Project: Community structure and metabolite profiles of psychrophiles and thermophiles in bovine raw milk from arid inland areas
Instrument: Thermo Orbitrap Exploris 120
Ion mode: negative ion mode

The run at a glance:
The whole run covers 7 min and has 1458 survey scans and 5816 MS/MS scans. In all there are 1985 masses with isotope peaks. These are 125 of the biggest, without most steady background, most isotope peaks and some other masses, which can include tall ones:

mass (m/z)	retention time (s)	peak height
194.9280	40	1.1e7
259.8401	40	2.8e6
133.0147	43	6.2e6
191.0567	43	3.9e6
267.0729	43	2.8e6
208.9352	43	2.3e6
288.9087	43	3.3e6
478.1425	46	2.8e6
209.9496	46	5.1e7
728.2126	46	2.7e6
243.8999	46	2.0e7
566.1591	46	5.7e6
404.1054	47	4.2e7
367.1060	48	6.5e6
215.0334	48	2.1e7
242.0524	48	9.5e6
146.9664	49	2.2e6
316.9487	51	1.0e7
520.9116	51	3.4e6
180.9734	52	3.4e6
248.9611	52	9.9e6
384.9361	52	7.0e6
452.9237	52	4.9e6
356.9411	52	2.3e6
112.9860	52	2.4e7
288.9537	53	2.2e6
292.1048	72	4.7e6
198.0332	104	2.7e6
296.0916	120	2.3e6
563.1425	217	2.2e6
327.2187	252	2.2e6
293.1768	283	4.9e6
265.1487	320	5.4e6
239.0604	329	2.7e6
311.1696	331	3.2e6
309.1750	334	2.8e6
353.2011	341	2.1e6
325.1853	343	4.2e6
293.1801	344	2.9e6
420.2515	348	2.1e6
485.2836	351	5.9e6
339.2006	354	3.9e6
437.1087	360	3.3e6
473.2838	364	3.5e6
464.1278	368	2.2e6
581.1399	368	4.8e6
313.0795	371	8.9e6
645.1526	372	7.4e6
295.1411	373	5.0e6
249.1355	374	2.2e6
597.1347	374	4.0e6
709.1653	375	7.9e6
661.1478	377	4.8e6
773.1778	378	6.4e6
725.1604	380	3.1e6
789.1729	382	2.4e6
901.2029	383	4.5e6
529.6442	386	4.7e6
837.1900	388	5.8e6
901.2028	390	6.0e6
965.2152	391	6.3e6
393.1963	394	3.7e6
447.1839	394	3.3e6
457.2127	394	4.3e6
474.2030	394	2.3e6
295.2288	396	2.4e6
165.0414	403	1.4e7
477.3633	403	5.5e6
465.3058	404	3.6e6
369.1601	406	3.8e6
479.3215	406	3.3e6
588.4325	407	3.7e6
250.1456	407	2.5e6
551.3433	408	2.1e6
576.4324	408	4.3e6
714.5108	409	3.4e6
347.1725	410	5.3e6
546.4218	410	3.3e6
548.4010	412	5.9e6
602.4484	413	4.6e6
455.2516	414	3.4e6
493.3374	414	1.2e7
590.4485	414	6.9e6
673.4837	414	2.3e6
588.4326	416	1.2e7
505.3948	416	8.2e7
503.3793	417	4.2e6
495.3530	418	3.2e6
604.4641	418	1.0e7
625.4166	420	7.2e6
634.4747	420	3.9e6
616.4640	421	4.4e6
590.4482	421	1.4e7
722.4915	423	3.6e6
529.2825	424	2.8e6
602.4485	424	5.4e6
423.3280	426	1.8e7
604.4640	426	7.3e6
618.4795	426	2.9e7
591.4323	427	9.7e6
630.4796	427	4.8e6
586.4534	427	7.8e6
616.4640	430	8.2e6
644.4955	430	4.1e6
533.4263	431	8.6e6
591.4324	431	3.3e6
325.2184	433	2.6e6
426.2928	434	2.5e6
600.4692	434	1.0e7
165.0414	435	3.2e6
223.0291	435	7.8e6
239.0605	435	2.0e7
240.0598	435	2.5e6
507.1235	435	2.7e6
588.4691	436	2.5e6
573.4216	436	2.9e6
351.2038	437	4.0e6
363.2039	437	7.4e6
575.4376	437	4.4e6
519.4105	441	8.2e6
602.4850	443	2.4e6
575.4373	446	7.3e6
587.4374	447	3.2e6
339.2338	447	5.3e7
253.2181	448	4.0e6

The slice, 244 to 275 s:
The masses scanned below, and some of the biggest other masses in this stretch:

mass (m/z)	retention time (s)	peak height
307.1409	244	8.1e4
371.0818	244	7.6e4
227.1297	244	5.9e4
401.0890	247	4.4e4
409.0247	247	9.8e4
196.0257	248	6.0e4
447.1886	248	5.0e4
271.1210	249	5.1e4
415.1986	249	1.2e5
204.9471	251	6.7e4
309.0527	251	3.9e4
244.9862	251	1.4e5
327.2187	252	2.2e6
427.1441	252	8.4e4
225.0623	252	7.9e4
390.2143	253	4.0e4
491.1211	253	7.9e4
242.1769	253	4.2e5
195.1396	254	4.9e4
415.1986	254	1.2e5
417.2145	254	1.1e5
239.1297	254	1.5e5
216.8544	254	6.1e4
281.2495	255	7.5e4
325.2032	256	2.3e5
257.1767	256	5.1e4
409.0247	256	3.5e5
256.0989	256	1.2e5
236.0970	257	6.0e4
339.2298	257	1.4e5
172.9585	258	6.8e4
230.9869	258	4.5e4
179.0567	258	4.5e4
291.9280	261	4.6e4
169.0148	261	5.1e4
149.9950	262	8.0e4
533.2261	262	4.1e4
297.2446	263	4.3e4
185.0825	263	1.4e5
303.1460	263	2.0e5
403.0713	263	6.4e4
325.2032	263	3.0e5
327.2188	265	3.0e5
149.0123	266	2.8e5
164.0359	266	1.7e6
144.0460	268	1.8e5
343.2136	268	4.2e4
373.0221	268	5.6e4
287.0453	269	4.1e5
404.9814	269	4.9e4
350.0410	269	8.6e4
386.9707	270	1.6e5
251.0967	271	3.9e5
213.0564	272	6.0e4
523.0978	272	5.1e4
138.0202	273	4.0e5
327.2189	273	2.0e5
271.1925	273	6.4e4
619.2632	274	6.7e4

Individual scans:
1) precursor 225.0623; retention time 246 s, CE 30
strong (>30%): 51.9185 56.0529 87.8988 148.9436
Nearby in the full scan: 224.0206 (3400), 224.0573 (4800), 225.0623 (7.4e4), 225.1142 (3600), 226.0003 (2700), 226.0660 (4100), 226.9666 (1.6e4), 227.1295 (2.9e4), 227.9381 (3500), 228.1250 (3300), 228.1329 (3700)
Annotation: Tentative composition C7H13O8-. Much of the strong signal is not assigned to this ion.

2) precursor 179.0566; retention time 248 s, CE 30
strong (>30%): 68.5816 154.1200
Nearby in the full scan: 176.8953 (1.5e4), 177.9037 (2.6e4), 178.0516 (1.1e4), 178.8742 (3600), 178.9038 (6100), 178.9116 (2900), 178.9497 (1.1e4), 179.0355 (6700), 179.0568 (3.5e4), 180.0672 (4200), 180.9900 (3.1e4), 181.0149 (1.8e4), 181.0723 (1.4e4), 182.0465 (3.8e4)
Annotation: Ion formula C6H11O6-; adduct and structure open. This scan alone may not settle the call. Much of the strong signal is not assigned to this ion.

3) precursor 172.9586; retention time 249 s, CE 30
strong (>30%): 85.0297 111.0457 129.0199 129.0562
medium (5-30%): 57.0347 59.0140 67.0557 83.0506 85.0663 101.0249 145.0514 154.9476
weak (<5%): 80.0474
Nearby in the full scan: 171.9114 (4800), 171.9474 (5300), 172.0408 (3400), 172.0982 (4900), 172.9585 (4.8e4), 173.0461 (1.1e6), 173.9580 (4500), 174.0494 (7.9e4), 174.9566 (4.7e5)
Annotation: No confident formula. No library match. The spectrum may be mixed.

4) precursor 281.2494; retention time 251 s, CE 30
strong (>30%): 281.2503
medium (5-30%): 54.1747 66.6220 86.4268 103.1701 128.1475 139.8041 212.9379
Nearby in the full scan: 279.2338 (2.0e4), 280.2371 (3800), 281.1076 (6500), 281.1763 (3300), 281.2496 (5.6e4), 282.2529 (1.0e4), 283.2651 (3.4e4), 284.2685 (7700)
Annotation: Ion formula C18H33O2-; adduct and structure open. This scan alone may not settle the call.

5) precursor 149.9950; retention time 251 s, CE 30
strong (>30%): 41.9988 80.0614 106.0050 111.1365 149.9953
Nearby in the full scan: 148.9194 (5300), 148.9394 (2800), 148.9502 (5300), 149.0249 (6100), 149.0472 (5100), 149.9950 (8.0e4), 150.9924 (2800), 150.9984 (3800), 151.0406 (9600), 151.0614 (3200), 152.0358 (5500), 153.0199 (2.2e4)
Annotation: Tentative composition C5N3O3-.

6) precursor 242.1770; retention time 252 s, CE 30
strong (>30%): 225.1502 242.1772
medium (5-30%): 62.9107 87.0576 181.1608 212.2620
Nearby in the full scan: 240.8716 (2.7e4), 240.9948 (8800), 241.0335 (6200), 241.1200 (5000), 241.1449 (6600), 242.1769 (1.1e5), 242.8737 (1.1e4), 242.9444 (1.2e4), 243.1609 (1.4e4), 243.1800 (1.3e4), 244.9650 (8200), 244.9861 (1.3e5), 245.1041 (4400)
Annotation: Tentative composition C13H24NO3-.
Peaks: m/z 181.1608 C12H21O- | m/z 225.1502 C13H21O3- | m/z 242.1772 C13H24NO3- precursor
Chance of each structure for C13H25NO3 [M-H]-: 14% Val-C8:0, CCCCCCCC(=O)NC(C(=O)O)C(C)C | 4% N-Undecanoylglycine, CCCCCCCCCCC(=O)NCC(=O)O | 82% something else

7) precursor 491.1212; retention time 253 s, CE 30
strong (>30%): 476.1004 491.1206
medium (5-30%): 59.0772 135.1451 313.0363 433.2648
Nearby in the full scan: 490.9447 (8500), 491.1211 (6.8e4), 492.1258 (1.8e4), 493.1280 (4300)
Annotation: Ion C23H23O12-, likely [M-H]- of C23H24O12; structure open.

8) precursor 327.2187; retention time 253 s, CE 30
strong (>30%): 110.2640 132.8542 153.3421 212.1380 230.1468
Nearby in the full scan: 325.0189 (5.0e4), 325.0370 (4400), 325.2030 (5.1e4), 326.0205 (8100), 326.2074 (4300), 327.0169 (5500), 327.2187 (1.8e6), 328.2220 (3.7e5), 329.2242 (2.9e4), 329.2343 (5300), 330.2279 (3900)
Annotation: Tentative composition C18H31O5-. Much of the strong signal is not assigned to this ion.

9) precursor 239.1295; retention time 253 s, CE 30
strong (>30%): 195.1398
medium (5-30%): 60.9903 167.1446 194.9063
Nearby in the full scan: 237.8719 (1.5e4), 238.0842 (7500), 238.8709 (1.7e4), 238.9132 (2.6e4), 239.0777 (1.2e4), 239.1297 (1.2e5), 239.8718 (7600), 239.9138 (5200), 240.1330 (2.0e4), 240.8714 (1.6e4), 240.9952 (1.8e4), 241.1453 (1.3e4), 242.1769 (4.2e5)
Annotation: Ion C13H19O4-, likely [M-H]- of C13H20O4; structure open.
Peaks: m/z 167.1446 C11H19O- | m/z 195.1398 C12H19O2-

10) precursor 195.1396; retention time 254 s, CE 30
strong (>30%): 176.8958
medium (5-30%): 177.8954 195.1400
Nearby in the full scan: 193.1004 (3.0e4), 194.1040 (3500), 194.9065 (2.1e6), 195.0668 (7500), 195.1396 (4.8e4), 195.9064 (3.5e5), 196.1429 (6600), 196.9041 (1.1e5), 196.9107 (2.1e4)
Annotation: Ion formula C12H19O2-; adduct and structure open. Possibly formed in the source. The spectrum may be mixed.

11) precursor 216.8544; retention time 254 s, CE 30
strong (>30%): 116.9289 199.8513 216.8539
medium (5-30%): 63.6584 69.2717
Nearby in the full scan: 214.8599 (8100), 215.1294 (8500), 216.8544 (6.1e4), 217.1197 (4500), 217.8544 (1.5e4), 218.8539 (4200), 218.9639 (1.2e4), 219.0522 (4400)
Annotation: Likely inorganic or metal-containing ion.

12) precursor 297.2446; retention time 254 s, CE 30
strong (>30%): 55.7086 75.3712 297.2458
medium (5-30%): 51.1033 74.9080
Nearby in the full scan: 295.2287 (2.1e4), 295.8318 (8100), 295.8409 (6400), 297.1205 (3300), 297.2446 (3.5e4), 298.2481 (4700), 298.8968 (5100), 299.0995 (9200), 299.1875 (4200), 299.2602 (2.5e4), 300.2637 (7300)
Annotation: Tentative composition C18H33O3-. This scan alone may not settle the call. Much of the strong signal is not assigned to this ion.

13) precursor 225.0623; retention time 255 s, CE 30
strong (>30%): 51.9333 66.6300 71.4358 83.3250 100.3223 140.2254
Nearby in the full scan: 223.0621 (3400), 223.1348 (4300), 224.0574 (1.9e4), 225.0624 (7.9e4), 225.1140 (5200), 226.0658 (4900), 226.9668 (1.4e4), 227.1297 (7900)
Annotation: Ion formula C7H13O8-; adduct and structure open. This scan alone may not settle the call. Much of the strong signal is not assigned to this ion.

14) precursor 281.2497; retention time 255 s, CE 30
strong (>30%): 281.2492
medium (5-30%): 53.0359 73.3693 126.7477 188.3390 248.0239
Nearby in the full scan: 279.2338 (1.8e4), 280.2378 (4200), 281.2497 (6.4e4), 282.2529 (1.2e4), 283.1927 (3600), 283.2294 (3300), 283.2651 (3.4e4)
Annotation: Ion formula C18H33O2-; adduct and structure open. This scan alone may not settle the call.

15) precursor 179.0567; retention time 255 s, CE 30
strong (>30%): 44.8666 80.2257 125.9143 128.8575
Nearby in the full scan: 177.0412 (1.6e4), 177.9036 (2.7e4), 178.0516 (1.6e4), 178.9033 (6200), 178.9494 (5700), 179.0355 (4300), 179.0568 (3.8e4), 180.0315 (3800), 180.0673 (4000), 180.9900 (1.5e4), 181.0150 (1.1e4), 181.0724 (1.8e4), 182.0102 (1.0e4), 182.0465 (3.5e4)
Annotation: Ion formula C6H11O6-; adduct and structure open. This scan alone may not settle the call. Much of the strong signal is not assigned to this ion.

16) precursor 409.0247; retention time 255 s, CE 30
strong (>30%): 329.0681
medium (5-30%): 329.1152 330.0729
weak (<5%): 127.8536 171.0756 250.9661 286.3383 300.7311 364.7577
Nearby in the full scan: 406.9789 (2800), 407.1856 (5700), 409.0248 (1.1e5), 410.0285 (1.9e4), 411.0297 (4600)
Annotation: Tentative composition C17H13O10S-.
Peaks: m/z 329.0681 C17H13O7-
Chance of each structure for C17H14O10S [M-H]-: 6% COc1c(-c2ccc(O)c(OS(=O)(=O)O)c2)oc2cc(O)cc(OC)c2c1=O | 5% COc1ccc(-c2oc3cc(OS(=O)(=O)O)cc(O)c3c(=O)c2O)cc1OC (in silico) | 89% something else

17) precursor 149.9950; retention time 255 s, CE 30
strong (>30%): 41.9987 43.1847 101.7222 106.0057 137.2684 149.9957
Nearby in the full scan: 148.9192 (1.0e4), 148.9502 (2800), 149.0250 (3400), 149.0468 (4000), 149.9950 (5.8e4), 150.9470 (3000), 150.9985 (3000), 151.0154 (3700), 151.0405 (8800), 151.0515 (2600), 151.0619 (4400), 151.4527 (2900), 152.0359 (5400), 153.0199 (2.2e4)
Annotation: Ion C5N3O3-, likely [M-H]- of C5HN3O3; structure open.

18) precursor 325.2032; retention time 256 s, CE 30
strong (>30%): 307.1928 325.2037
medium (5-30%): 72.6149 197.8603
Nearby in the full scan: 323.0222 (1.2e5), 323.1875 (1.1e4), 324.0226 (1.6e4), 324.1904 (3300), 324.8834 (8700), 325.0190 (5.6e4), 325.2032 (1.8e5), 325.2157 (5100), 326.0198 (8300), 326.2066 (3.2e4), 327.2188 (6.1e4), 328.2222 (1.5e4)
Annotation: Tentative composition C18H29O5-. This scan alone may not settle the call.
Peaks: m/z 307.1928 C18H27O4- | m/z 325.2037 C18H29O5- precursor
Chance of each structure for C18H30O5 [M-H]-: 10% CCC=CCC(O)C=CC1C(O)CC(O)C1CCCCC(=O)O | 6% 2,3-Dinor-PGE1, CCCCCC(O)C=CC1C(O)CC(=O)C1CCCCC(=O)O | 4% 16-E1c-PhytoP, CCC(O)C=CC1C(O)CC(=O)C1CCCCCCCC(=O)O | 80% something else

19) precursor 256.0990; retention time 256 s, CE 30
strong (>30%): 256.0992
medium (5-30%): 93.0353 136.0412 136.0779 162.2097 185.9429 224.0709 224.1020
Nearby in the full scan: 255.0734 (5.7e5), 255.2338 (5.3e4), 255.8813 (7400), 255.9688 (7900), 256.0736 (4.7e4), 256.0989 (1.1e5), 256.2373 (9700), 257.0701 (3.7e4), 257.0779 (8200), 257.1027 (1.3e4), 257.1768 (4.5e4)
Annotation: Ion formula C15H14NO3-; adduct and structure open.
Peaks: m/z 93.0353 C6H5O- | m/z 136.0412 C7H6NO2- | m/z 136.0779 C8H10NO- | m/z 256.0992 C15H14NO3- precursor
Chance of each structure for C15H15NO3 [M-H]-: 43% 4-hydroxy-N-[2-(4-hydroxyphenyl)ethyl]benzamide, O=C(NCCc1ccc(O)cc1)c1ccc(O)cc1 | 6% n-(2-hydroxybenzoyl) tyramine, O=C(NCCc1ccc(O)cc1)c1ccccc1O | 51% something else

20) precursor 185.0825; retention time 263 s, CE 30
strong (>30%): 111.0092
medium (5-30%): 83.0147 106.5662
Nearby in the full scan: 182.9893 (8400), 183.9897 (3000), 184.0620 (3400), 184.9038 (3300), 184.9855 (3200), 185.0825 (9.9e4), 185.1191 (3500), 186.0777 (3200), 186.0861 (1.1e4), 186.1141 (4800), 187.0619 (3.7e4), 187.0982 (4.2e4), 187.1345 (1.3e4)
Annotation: Ion C9H13O4-, likely [M-H]- of C9H14O4; structure open. This scan alone may not settle the call.
Peaks: m/z 83.0147 C4H3O2- | m/z 111.0092 C5H3O3-

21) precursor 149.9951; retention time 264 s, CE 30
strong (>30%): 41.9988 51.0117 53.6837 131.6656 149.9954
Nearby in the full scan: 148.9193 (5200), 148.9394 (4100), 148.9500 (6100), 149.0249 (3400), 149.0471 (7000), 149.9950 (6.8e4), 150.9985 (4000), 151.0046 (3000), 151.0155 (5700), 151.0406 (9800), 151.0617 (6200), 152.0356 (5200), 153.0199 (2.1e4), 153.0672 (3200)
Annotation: Ion formula C5N3O3-; adduct and structure open. This scan alone may not settle the call.

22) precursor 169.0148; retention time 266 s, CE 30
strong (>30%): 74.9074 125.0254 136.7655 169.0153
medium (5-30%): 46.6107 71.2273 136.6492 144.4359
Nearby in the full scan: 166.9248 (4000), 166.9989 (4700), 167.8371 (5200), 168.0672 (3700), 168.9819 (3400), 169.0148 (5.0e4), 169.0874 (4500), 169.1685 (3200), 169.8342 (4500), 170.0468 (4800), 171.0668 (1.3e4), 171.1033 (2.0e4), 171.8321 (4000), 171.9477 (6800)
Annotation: Ion formula C7H5O5-; adduct and structure open.

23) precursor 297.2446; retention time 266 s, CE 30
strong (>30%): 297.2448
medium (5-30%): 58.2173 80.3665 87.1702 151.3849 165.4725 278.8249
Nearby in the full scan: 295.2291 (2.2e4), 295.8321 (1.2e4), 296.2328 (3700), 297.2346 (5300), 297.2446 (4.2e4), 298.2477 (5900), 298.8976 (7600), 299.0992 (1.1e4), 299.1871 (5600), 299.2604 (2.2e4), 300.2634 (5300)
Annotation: Ion formula C18H33O3-; adduct and structure open. This scan alone may not settle the call. Much of the strong signal is not assigned to this ion.

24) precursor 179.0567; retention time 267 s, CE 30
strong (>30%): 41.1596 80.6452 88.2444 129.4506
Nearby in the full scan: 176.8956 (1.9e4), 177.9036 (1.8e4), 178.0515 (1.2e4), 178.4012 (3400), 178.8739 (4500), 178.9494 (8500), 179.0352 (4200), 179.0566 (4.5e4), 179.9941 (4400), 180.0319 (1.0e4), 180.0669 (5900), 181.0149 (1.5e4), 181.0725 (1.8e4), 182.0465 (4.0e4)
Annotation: Ion formula C6H11O6-; adduct and structure open. This scan alone may not settle the call. Much of the strong signal is not assigned to this ion.

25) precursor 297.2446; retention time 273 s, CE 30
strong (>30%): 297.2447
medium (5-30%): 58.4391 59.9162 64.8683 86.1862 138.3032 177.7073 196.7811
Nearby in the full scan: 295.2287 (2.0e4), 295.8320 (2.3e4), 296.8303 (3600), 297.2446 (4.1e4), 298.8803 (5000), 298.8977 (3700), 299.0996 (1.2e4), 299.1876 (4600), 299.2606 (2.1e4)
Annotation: Ion formula C18H33O3-; adduct and structure open. This scan alone may not settle the call. Much of the strong signal is not assigned to this ion.

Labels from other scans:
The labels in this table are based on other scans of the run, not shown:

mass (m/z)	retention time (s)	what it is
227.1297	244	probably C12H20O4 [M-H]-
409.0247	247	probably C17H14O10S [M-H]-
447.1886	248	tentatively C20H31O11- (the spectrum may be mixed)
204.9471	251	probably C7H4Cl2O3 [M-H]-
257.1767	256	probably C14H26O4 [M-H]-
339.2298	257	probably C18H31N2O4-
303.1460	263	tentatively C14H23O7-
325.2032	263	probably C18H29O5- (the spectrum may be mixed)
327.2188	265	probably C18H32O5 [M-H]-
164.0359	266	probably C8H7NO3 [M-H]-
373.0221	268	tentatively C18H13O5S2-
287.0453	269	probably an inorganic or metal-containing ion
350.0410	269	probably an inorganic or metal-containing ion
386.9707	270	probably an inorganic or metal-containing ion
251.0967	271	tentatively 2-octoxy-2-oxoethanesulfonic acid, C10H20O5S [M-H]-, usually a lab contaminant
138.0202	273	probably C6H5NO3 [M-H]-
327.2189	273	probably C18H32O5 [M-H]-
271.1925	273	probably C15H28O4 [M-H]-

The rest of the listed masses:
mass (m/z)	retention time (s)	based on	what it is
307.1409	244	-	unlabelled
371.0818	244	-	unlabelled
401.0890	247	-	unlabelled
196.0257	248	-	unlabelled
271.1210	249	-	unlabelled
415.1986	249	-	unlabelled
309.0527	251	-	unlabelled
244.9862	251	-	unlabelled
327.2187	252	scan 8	tentatively C18H31O5- (the spectrum may be mixed)
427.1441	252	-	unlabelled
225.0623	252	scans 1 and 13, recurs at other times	tentatively C7H13O8- (the spectrum may be mixed) (perhaps background, or a peak's tail)
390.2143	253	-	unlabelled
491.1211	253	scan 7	probably C23H24O12 [M-H]-
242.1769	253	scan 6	tentatively C13H24NO3-
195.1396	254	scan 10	probably C12H19O2- (the spectrum may be mixed)
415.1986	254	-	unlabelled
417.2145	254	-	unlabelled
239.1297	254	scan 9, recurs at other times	probably C13H20O4 [M-H]- (perhaps background, or a peak's tail)
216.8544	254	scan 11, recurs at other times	probably an inorganic or metal-containing ion (perhaps background, or a peak's tail)
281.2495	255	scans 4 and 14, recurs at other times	probably C18H33O2- (perhaps background, or a peak's tail)
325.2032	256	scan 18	tentatively C18H29O5-
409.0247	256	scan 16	tentatively C17H13O10S-
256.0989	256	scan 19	C15H14NO3-
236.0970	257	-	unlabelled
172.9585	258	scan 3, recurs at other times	unlabelled (perhaps background, or a peak's tail)
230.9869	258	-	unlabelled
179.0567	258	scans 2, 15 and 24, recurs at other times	probably C6H11O6- (the spectrum may be mixed) (perhaps background, or a peak's tail)
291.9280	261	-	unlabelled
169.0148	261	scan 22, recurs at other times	probably C7H5O5- (perhaps background, or a peak's tail)
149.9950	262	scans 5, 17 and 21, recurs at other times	probably C5HN3O3 [M-H]- (perhaps background, or a peak's tail)
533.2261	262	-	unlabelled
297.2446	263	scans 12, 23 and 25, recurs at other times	tentatively C18H33O3- (the spectrum may be mixed) (perhaps background, or a peak's tail)
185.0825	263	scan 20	probably C9H14O4 [M-H]-
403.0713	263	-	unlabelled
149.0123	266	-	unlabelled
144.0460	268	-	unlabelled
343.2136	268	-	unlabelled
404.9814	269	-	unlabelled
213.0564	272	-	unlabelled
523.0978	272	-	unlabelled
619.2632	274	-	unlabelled